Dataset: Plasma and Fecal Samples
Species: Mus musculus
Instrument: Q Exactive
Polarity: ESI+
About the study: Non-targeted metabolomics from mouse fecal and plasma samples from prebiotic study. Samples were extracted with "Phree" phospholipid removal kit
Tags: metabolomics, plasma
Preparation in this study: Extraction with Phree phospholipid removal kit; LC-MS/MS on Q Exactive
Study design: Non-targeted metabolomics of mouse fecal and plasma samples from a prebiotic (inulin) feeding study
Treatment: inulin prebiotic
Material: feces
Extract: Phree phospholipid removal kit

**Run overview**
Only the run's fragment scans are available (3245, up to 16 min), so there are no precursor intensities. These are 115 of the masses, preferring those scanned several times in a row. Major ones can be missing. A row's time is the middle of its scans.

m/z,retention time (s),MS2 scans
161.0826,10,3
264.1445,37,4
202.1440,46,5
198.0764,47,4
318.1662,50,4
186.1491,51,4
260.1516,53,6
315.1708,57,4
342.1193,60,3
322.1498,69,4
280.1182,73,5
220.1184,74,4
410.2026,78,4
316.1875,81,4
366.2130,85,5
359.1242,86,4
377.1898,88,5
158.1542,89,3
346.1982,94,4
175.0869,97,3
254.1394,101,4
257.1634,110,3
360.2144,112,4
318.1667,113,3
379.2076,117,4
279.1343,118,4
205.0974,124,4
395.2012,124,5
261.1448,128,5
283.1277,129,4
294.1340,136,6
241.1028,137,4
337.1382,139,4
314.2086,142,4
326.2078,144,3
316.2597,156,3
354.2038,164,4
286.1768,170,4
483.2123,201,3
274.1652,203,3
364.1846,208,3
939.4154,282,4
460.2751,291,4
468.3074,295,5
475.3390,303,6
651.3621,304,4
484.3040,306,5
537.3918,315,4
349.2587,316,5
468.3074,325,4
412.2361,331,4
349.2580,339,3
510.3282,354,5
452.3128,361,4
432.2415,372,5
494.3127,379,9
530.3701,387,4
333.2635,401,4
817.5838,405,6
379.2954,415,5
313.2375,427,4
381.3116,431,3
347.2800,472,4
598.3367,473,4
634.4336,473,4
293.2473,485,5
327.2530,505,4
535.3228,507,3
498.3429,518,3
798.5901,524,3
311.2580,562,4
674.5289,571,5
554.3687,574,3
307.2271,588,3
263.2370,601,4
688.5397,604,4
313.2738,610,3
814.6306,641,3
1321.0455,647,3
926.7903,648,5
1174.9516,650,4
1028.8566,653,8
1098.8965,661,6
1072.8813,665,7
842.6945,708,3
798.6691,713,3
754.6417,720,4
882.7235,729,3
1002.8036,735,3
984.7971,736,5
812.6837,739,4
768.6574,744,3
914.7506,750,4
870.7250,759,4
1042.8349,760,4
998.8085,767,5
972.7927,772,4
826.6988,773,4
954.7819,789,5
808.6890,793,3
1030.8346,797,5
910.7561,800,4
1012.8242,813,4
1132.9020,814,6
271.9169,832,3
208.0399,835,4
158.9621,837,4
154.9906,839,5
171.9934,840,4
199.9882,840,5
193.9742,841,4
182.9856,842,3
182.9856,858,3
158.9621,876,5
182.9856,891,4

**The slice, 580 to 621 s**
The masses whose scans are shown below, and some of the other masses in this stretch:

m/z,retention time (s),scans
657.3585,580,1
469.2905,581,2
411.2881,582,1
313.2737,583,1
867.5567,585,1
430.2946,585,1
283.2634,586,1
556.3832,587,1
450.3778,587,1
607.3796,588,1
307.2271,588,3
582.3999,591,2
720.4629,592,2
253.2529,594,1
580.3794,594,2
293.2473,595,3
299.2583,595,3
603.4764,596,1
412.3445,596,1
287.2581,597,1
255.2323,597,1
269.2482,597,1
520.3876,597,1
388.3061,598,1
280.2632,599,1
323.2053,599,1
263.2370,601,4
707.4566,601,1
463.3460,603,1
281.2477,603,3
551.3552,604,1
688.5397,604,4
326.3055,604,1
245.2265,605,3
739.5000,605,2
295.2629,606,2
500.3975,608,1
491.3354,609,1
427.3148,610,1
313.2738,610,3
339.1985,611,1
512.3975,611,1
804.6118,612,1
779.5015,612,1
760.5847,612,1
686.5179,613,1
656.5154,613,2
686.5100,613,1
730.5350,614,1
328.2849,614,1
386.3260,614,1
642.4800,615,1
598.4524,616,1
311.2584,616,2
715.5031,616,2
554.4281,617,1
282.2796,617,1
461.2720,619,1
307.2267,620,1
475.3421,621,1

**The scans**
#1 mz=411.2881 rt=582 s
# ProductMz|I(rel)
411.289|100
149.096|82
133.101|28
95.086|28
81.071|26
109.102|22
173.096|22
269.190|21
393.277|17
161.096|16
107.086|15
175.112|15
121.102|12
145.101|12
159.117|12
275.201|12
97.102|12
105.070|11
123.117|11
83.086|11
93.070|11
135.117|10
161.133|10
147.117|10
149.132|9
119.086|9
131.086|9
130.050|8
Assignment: Best formula C27H38O3 as [M+H]+; not identified further.
Fragment ions:
81.071 C6H9+
83.086 C6H11+
93.070 C7H9+
95.086 C7H11+
97.102 C7H13+
105.070 C8H9+
107.086 C8H11+
109.102 C8H13+
119.086 C9H11+
121.102 C9H13+
123.117 C9H15+
131.086 C10H11+
133.101 C10H13+
135.117 C10H15+
145.101 C11H13+
147.117 C11H15+
149.096 C10H13O+
149.132 C11H17+
159.117 C12H15+
161.096 C11H13O+
161.133 C12H17+
173.096 C12H13O+
175.112 C12H15O+
269.190 C19H25O+
275.201 C18H27O2+
411.289 C27H39O3+ precursor

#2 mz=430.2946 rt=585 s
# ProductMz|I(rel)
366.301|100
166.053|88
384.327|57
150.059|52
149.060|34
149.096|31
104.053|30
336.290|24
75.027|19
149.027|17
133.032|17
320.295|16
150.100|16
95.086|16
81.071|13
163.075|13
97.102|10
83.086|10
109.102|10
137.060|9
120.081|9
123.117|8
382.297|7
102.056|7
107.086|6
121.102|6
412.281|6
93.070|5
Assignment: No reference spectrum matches. No formula scored well. Low-mass fragments fit 123.117 C9H15+, 121.102 C9H13+, 120.081 C8H10N+, 109.102 C8H13+, 107.086 C8H11+, 102.056 C4H8NO2+, 97.102 C7H13+, 95.086 C7H11+, 93.070 C7H9+, 83.086 C6H11+, 81.071 C6H9+.

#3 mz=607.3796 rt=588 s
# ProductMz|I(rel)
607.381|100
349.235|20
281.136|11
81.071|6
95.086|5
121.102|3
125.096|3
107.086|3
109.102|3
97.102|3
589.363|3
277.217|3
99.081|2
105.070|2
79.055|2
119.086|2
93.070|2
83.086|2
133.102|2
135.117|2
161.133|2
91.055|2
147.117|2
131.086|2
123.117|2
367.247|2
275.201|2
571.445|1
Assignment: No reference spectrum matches. No formula scored well. Low-mass fragments fit 161.133 C12H17+, 147.117 C11H15+, 135.117 C10H15+, 133.102 C10H13+, 131.086 C10H11+, 125.096 C8H13O+, 123.117 C9H15+, 121.102 C9H13+, 119.086 C9H11+, 109.102 C8H13+, 107.086 C8H11+, 105.070 C8H9+, 99.081 C6H11O+, 97.102 C7H13+, 95.086 C7H11+, 93.070 C7H9+, 91.055 C7H7+, 83.086 C6H11+, 81.071 C6H9+, 79.055 C6H7+.

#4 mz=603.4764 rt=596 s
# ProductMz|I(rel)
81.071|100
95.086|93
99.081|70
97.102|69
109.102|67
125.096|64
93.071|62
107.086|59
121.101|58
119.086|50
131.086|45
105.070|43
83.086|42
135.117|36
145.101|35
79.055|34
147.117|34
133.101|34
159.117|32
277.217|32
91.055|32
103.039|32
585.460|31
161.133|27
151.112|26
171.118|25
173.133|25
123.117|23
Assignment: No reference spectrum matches. Candidate ion formulas, none certain: C41H63O3+ 0.60. Under C41H63O3+: peaks explained: 277.217 C18H29O2+, 173.133 C13H17+, 171.118 C13H15+, 161.133 C12H17+, 159.117 C12H15+, 151.112 C10H15O+, 147.117 C11H15+, 145.101 C11H13+, 135.117 C10H15+, 133.101 C10H13+, 131.086 C10H11+, 125.096 C8H13O+, 123.117 C9H15+, 121.101 C9H13+, 119.086 C9H11+, 109.102 C8H13+, 107.086 C8H11+, 105.070 C8H9+, 103.039 C4H7O3+, 99.081 C6H11O+, 97.102 C7H13+, 95.086 C7H11+, 93.071 C7H9+, 91.055 C7H7+, 83.086 C6H11+, 81.071 C6H9+, 79.055 C6H7+.

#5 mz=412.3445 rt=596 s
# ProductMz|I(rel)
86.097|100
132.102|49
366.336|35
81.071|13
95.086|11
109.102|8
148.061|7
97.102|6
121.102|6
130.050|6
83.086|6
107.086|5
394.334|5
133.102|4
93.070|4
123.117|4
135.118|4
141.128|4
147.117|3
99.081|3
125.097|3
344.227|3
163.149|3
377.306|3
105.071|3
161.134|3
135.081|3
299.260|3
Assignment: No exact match. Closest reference: FA 18:1 amide of leucine ([M+H]+ 396.3472), shifted by +15.9949 (+O). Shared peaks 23, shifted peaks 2. Ion C24H46NO4+, neutral C24H45NO4. Reads as an extra oxygen (hydroxylated or oxidized form). The link is tentative.
Fragment ions:
81.071 C6H9+
83.086 C6H11+
86.097 C5H12N+
93.070 C7H9+
95.086 C7H11+
97.102 C7H13+
99.081 C6H11O+
105.071 C8H9+
107.086 C8H11+
109.102 C8H13+
121.102 C9H13+
123.117 C9H15+
125.097 C8H13O+
132.102 C6H14NO2+
133.102 C10H13+
135.081 C9H11O+
135.118 C10H15+
147.117 C11H15+
163.149 C12H19+
366.336 C23H44NO2+ loss of CH2O2

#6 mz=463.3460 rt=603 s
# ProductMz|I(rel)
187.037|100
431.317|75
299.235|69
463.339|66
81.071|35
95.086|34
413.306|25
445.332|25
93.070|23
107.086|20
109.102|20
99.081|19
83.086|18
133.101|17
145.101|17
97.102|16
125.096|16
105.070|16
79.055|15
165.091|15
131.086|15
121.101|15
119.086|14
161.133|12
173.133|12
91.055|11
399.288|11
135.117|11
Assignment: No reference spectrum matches. No formula scored well. Low-mass fragments fit 173.133 C13H17+, 161.133 C12H17+, 145.101 C11H13+, 135.117 C10H15+, 133.101 C10H13+, 131.086 C10H11+, 125.096 C8H13O+, 121.101 C9H13+, 119.086 C9H11+, 109.102 C8H13+, 107.086 C8H11+, 105.070 C8H9+, 99.081 C6H11O+, 97.102 C7H13+, 95.086 C7H11+, 93.070 C7H9+, 91.055 C7H7+, 83.086 C6H11+, 81.071 C6H9+, 79.055 C6H7+.

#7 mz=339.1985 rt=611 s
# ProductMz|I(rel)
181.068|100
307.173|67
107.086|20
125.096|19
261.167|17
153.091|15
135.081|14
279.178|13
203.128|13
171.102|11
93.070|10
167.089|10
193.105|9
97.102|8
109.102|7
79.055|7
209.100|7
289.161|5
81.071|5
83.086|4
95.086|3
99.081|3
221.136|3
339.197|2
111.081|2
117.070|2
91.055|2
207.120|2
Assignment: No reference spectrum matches. Candidate ion formulas, none certain: C19H31O3S+ 0.25. Mass differences fit CH4O to 307.173, C2H4O2 to 279.178. Low-mass fragments fit 135.081 C9H11O+, 125.096 C8H13O+, 109.102 C8H13+, 107.086 C8H11+, 97.102 C7H13+, 93.070 C7H9+, 79.055 C6H7+.

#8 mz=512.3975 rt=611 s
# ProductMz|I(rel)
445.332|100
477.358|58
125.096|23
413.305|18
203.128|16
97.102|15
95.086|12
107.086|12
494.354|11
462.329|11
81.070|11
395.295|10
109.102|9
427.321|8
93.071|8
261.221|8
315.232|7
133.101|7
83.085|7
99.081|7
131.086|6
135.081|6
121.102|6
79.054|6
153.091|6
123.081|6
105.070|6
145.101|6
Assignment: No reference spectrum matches. Candidate ion formulas, none certain: C29H54NO6+ 0.38. Low-mass fragments fit 145.101 C11H13+, 135.081 C9H11O+, 133.101 C10H13+, 131.086 C10H11+, 125.096 C8H13O+, 123.081 C8H11O+, 121.102 C9H13+, 109.102 C8H13+, 107.086 C8H11+, 105.070 C8H9+, 99.081 C6H11O+, 97.102 C7H13+, 95.086 C7H11+, 93.071 C7H9+, 83.085 C6H11+, 81.070 C6H9+, 79.054 C6H7+.

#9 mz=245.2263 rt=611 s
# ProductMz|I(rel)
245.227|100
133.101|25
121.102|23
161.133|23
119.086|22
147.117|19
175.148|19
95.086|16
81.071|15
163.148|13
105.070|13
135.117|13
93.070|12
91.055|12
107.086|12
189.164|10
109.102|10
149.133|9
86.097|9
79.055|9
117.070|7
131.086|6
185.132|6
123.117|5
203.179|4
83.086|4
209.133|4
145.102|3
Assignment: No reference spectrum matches. No formula scored well. Mass differences fit C3H6 to 203.179, C4H8 to 189.164. Low-mass fragments fit 163.148 C12H19+, 161.133 C12H17+, 149.133 C11H17+, 147.117 C11H15+, 145.102 C11H13+, 135.117 C10H15+, 133.101 C10H13+, 131.086 C10H11+, 123.117 C9H15+, 121.102 C9H13+, 119.086 C9H11+, 117.070 C9H9+, 109.102 C8H13+, 107.086 C8H11+, 105.070 C8H9+, 95.086 C7H11+, 93.070 C7H9+, 91.055 C7H7+, 83.086 C6H11+, 81.071 C6H9+, 79.055 C6H7+. Commonly read as 91.055 (benzyl or tropylium), though other structures fit.

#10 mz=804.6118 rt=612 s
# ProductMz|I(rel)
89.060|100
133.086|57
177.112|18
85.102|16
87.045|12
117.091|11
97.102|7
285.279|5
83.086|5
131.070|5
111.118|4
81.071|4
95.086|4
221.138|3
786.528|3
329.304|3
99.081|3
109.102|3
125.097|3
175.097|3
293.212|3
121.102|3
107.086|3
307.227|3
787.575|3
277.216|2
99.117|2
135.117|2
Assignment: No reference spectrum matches. No formula scored well. Low-mass fragments fit 133.086 C6H13O3+, 117.091 C6H13O2+, 97.102 C7H13+, 89.060 C4H9O2+, 87.045 C4H7O2+, 85.102 C6H13+, 83.086 C6H11+. Commonly read as 133.086 (polyethylene glycol unit), 89.060 (polyethylene glycol unit), though other structures fit.

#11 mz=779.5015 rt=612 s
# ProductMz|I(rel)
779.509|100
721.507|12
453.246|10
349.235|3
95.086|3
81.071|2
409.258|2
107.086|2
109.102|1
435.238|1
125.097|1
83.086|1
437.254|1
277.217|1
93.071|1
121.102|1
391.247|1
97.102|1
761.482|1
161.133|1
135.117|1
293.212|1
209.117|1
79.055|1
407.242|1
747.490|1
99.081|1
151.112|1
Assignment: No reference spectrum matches. No formula scored well. Low-mass fragments fit 161.133 C12H17+, 151.112 C10H15O+, 135.117 C10H15+, 125.097 C8H13O+, 121.102 C9H13+, 109.102 C8H13+, 107.086 C8H11+, 99.081 C6H11O+, 97.102 C7H13+, 95.086 C7H11+, 93.071 C7H9+, 83.086 C6H11+, 81.071 C6H9+, 79.055 C6H7+.

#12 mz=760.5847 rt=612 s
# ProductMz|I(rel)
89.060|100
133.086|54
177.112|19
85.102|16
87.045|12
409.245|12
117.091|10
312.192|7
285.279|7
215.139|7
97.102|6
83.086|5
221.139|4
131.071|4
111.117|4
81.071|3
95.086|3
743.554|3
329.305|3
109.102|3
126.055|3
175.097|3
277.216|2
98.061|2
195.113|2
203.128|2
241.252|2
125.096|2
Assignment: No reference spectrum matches. No formula scored well. Low-mass fragments fit 133.086 C6H13O3+, 117.091 C6H13O2+, 97.102 C7H13+, 89.060 C4H9O2+, 87.045 C4H7O2+, 85.102 C6H13+, 83.086 C6H11+. Commonly read as 133.086 (polyethylene glycol unit), 89.060 (polyethylene glycol unit), though other structures fit.

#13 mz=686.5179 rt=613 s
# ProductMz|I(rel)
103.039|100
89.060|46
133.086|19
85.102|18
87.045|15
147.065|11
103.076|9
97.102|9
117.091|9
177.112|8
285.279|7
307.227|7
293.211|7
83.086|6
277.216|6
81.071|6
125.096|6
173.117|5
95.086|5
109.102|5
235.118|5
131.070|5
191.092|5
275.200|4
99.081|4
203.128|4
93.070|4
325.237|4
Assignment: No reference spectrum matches. Candidate ion formulas, none certain: C38H72NO9+ 0.23. Low-mass fragments fit 133.086 C6H13O3+, 131.070 C6H11O3+, 125.096 C8H13O+, 117.091 C6H13O2+, 109.102 C8H13+, 103.076 C5H11O2+, 103.039 C4H7O3+, 97.102 C7H13+, 95.086 C7H11+, 89.060 C4H9O2+, 87.045 C4H7O2+, 85.102 C6H13+, 83.086 C6H11+, 81.071 C6H9+. Commonly read as 133.086 (polyethylene glycol unit), 89.060 (polyethylene glycol unit), though other structures fit.

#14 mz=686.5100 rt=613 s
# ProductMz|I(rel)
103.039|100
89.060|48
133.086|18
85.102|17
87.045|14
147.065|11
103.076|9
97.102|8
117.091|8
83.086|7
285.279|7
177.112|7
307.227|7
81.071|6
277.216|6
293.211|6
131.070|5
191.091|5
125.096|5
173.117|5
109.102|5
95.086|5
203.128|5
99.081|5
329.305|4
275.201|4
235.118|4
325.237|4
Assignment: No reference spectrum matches. No formula scored well. Low-mass fragments fit 133.086 C6H13O3+, 125.096 C8H13O+, 117.091 C6H13O2+, 109.102 C8H13+, 103.076 C5H11O2+, 103.039 C4H7O3+, 97.102 C7H13+, 95.086 C7H11+, 89.060 C4H9O2+, 87.045 C4H7O2+, 85.102 C6H13+, 83.086 C6H11+, 81.071 C6H9+. Commonly read as 133.086 (polyethylene glycol unit), 89.060 (polyethylene glycol unit), though other structures fit.

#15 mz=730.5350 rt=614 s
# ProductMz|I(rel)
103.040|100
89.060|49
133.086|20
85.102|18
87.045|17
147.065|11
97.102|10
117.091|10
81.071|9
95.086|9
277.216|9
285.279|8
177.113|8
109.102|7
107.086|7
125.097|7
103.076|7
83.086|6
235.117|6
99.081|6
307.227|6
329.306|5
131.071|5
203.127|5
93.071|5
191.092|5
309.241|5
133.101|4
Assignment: Ion C36H76NO13+, likely [M+NH4]+ of C36H72O13; structure open. A better scan would help confirm this. (p = 0.74).
Ranked candidates for C36H72O13 [M+NH4]+:
CCCCCCCCCCCCCCOCCOCCOCCOCCOCCOCCOCCOCCOCCOCCOCC(=O)O (0.28)
other (0.72)
Fragment ions:
81.071 C6H9+
83.086 C6H11+
85.102 C6H13+
87.045 C4H7O2+
89.060 C4H9O2+
93.071 C7H9+
95.086 C7H11+
97.102 C7H13+
99.081 C6H11O+
103.040 C4H7O3+
103.076 C5H11O2+
107.086 C8H11+
109.102 C8H13+
117.091 C6H13O2+
125.097 C8H13O+
131.071 C6H11O3+
133.086 C6H13O3+
133.101 C10H13+
147.065 C6H11O4+
177.113 C8H17O4+
191.092 C8H15O5+
203.127 C10H19O4+
235.117 C10H19O6+
277.216 C18H29O2+
285.279 C18H37O2+
307.227 C19H31O3+
329.306 C20H41O3+

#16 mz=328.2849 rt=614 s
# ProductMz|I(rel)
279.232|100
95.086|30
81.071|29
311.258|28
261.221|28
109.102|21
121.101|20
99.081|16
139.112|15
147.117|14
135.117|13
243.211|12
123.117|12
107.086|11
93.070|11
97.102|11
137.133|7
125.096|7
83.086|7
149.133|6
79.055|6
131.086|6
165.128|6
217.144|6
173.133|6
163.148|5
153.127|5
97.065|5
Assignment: Ion C19H38NO3+, likely [M+NH4]+ of C19H34O3; structure open. (p = 0.91).
Fragment ions:
79.055 C6H7+
81.071 C6H9+
83.086 C6H11+
93.070 C7H9+
95.086 C7H11+
97.065 C6H9O+
97.102 C7H13+
99.081 C6H11O+
107.086 C8H11+
109.102 C8H13+
121.101 C9H13+
123.117 C9H15+
125.096 C8H13O+
131.086 C10H11+
135.117 C10H15+
137.133 C10H17+
139.112 C9H15O+
147.117 C11H15+
149.133 C11H17+
153.127 C10H17O+
163.148 C12H19+
165.128 C11H17O+
173.133 C13H17+
243.211 C18H27+
261.221 C18H29O+
279.232 C18H31O2+
311.258 C19H35O3+ loss of NH3

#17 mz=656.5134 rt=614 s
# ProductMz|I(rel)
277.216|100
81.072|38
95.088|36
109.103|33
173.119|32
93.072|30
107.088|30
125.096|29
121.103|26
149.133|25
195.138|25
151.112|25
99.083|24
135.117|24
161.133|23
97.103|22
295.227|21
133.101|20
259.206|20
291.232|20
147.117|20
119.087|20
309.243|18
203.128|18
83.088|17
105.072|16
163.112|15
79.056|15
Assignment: Best ion formula, uncertain: C37H70NO8+. A better scan would help confirm this. (p = 0.56).
Fragment ions:
125.096 C8H13O+
133.101 C10H13+
135.117 C10H15+
147.117 C11H15+
149.133 C11H17+
151.112 C10H15O+
161.133 C12H17+
163.112 C11H15O+
195.138 C12H19O2+
203.128 C10H19O4+
259.206 C18H27O+
277.216 C18H29O2+
291.232 C19H31O2+
295.227 C18H31O3+
309.243 C19H33O3+

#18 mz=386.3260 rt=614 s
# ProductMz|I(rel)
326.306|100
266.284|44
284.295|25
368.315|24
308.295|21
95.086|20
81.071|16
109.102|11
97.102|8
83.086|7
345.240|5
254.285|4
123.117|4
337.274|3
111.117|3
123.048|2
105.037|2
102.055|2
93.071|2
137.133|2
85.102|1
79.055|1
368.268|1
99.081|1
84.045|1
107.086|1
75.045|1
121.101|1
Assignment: The ion is C22H44NO4+. (p = 1.00). Class: Carboxylic acids and derivatives.
Fragment ions:
81.071 C6H9+
83.086 C6H11+
95.086 C7H11+
97.102 C7H13+
109.102 C8H13+
123.117 C9H15+
254.285 C17H36N+
266.284 C18H36N+
284.295 C18H38NO+
308.295 C20H38NO+ loss of C2H6O3
326.306 C20H40NO2+ loss of C2H4O2
368.315 C22H42NO3+ loss of H2O

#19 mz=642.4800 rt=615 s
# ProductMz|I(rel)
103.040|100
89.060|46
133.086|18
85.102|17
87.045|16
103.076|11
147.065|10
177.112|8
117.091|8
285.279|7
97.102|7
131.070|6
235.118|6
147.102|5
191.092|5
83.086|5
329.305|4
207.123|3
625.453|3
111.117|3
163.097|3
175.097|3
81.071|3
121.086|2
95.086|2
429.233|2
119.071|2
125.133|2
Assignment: Tentatively CCCCCCCCCCCCCCOCCOCCOCCOCCOCCOCCOCCOCCOCC(=O)O or a related isomer (C32H64O11, [M+NH4]+). (p = 0.60). Class: Carboxylic acids and derivatives.
Fragment ions:
83.086 C6H11+
85.102 C6H13+
87.045 C4H7O2+
89.060 C4H9O2+
97.102 C7H13+
103.040 C4H7O3+
103.076 C5H11O2+
117.091 C6H13O2+
131.070 C6H11O3+
133.086 C6H13O3+
147.065 C6H11O4+
147.102 C7H15O3+
177.112 C8H17O4+
191.092 C8H15O5+
235.118 C10H19O6+
285.279 C18H37O2+
329.305 C20H41O3+

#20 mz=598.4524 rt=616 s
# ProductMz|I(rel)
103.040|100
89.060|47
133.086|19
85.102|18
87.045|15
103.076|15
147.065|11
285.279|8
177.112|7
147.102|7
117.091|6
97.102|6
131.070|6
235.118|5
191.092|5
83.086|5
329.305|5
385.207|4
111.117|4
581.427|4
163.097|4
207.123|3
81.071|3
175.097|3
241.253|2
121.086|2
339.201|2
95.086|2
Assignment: Tentatively CCCCCCCCCCCCCCOCCOCCOCCOCCOCCOCCOCCOCC(=O)O or a related isomer (C30H60O10, [M+NH4]+). (p = 0.61).
Fragment ions:
83.086 C6H11+
85.102 C6H13+
87.045 C4H7O2+
89.060 C4H9O2+
97.102 C7H13+
103.040 C4H7O3+
103.076 C5H11O2+
111.117 C8H15+
117.091 C6H13O2+
131.070 C6H11O3+
133.086 C6H13O3+
147.065 C6H11O4+
147.102 C7H15O3+
177.112 C8H17O4+
191.092 C8H15O5+
235.118 C10H19O6+
285.279 C18H37O2+
329.305 C20H41O3+
385.207 C16H33O10+

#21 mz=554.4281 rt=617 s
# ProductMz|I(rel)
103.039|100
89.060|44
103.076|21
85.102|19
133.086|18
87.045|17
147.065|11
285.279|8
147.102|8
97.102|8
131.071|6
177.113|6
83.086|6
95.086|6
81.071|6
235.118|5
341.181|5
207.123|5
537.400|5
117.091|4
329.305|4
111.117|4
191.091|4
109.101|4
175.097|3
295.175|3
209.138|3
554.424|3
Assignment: Likely CCCCCCCCCCCCCCOCCOCCOCCOCCOCCOCCOCC(=O)O or a close isomer (C28H56O9, [M+NH4]+). (p = 0.72). Class: Carboxylic acids and derivatives.
Fragment ions:
81.071 C6H9+
83.086 C6H11+
85.102 C6H13+
87.045 C4H7O2+
89.060 C4H9O2+
95.086 C7H11+
97.102 C7H13+
103.039 C4H7O3+
103.076 C5H11O2+
117.091 C6H13O2+
131.071 C6H11O3+
133.086 C6H13O3+
147.065 C6H11O4+
147.102 C7H15O3+
177.113 C8H17O4+
207.123 C9H19O5+
235.118 C10H19O6+
285.279 C18H37O2+
341.181 C14H29O9+
537.400 C28H57O9+ loss of NH3
554.424 C28H60NO9+ precursor

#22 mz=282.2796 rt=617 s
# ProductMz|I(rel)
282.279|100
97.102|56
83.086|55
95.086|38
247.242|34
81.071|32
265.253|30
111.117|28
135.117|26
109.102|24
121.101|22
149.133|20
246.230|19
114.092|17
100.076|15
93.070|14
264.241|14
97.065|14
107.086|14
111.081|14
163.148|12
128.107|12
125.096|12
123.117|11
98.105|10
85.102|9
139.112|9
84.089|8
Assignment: A weak lead: FA 18:1 amide, C18H35NO, [M+H]+. (p = 0.51).
Fragment ions:
81.071 C6H9+
83.086 C6H11+
85.102 C6H13+
93.070 C7H9+
95.086 C7H11+
97.065 C6H9O+
97.102 C7H13+
100.076 C5H10NO+
107.086 C8H11+
109.102 C8H13+
111.081 C7H11O+
111.117 C8H15+
114.092 C6H12NO+
121.101 C9H13+
123.117 C9H15+
125.096 C8H13O+
128.107 C7H14NO+
135.117 C10H15+
139.112 C9H15O+
149.133 C11H17+
247.242 C18H31+ loss of H2O + NH3
265.253 C18H33O+ loss of NH3
282.279 C18H36NO+ precursor

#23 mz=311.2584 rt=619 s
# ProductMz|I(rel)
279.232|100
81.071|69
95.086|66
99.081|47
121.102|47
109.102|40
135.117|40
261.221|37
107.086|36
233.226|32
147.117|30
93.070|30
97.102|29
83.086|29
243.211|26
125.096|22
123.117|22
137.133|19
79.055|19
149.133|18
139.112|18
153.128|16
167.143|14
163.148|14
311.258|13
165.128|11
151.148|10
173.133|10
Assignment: Appears at about the same time as scan 16, and the two masses fit one molecule, C19H34O3, as [M+NH4]+ there and [M+H]+ here. A weak lead: FA 18:2;O methyl ester, C19H34O3, [M+H]+. (p = 0.53).
Fragment ions:
79.055 C6H7+
81.071 C6H9+
83.086 C6H11+
93.070 C7H9+
95.086 C7H11+
97.102 C7H13+
99.081 C6H11O+
107.086 C8H11+
109.102 C8H13+
121.102 C9H13+
123.117 C9H15+
125.096 C8H13O+
135.117 C10H15+
137.133 C10H17+
139.112 C9H15O+
147.117 C11H15+
149.133 C11H17+
151.148 C11H19+
153.128 C10H17O+
163.148 C12H19+
165.128 C11H17O+
167.143 C11H19O+
233.226 C17H29+ loss of C2H6O3
243.211 C18H27+
261.221 C18H29O+
279.232 C18H31O2+ loss of CH4O
311.258 C19H35O3+ precursor

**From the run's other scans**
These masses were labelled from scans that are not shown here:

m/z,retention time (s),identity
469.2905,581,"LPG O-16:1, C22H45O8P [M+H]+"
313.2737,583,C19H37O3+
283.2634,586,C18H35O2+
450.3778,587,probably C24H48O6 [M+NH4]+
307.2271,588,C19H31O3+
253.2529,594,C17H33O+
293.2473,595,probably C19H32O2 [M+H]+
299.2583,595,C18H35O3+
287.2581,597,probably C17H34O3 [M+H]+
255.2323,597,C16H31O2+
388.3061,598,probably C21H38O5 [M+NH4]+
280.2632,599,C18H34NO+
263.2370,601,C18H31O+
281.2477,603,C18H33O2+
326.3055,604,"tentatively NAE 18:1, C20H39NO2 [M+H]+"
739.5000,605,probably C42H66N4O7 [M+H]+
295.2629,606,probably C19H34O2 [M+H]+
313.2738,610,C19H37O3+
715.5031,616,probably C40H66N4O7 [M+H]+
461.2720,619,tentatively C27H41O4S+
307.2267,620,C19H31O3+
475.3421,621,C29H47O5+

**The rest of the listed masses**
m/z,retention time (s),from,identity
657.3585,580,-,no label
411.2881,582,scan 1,probably C27H38O3 [M+H]+
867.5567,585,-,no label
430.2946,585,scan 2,no label
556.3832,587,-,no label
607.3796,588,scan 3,no label
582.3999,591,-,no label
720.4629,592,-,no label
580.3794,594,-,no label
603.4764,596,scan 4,no label
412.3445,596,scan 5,probably C24H45NO4 [M+H]+
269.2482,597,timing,probably [M+H-H2O]+ of the molecule that gives 287.2581 (C17H34O3)
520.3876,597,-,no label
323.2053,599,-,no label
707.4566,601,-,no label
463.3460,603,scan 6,no label
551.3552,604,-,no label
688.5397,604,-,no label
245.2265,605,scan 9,no label
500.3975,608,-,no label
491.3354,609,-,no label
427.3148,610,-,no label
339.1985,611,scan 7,no label
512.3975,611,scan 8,no label
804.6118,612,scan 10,no label
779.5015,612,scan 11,no label
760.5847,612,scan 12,no label
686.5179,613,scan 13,no label
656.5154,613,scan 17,tentatively C37H70NO8+
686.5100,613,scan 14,no label
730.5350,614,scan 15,probably C36H72O13 [M+NH4]+
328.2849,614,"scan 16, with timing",probably [M+NH4]+ of the molecule that gives 311.2584 (tentatively FA 18:2;O methyl ester)
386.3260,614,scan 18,C22H44NO4+
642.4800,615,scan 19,"tentatively CCCCCCCCCCCCCCOCCOCCOCCOCCOCCOCCOCCOCCOCC(=O)O or an isomer, C32H64O11 [M+NH4]+, usually a lab contaminant"
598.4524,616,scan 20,"tentatively CCCCCCCCCCCCCCOCCOCCOCCOCCOCCOCCOCCOCC(=O)O or an isomer, C30H60O10 [M+NH4]+, usually a lab contaminant"
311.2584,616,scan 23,"tentatively FA 18:2;O methyl ester, C19H34O3 [M+H]+"
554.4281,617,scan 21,"likely CCCCCCCCCCCCCCOCCOCCOCCOCCOCCOCCOCC(=O)O or an isomer, C28H56O9 [M+NH4]+, usually a lab contaminant"
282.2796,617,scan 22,"tentatively FA 18:1 amide, C18H35NO [M+H]+, usually a lab contaminant"

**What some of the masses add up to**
- At 597 s, 2 masses probably come from one molecule, C17H34O3: 287.2581 [M+H]+ and 269.2482 [M+H-H2O]+.
- At 616 s, 2 masses probably come from one molecule, tentatively FA 18:2;O methyl ester (C19H34O3): 311.2584 [M+H]+ and 328.2849 [M+NH4]+.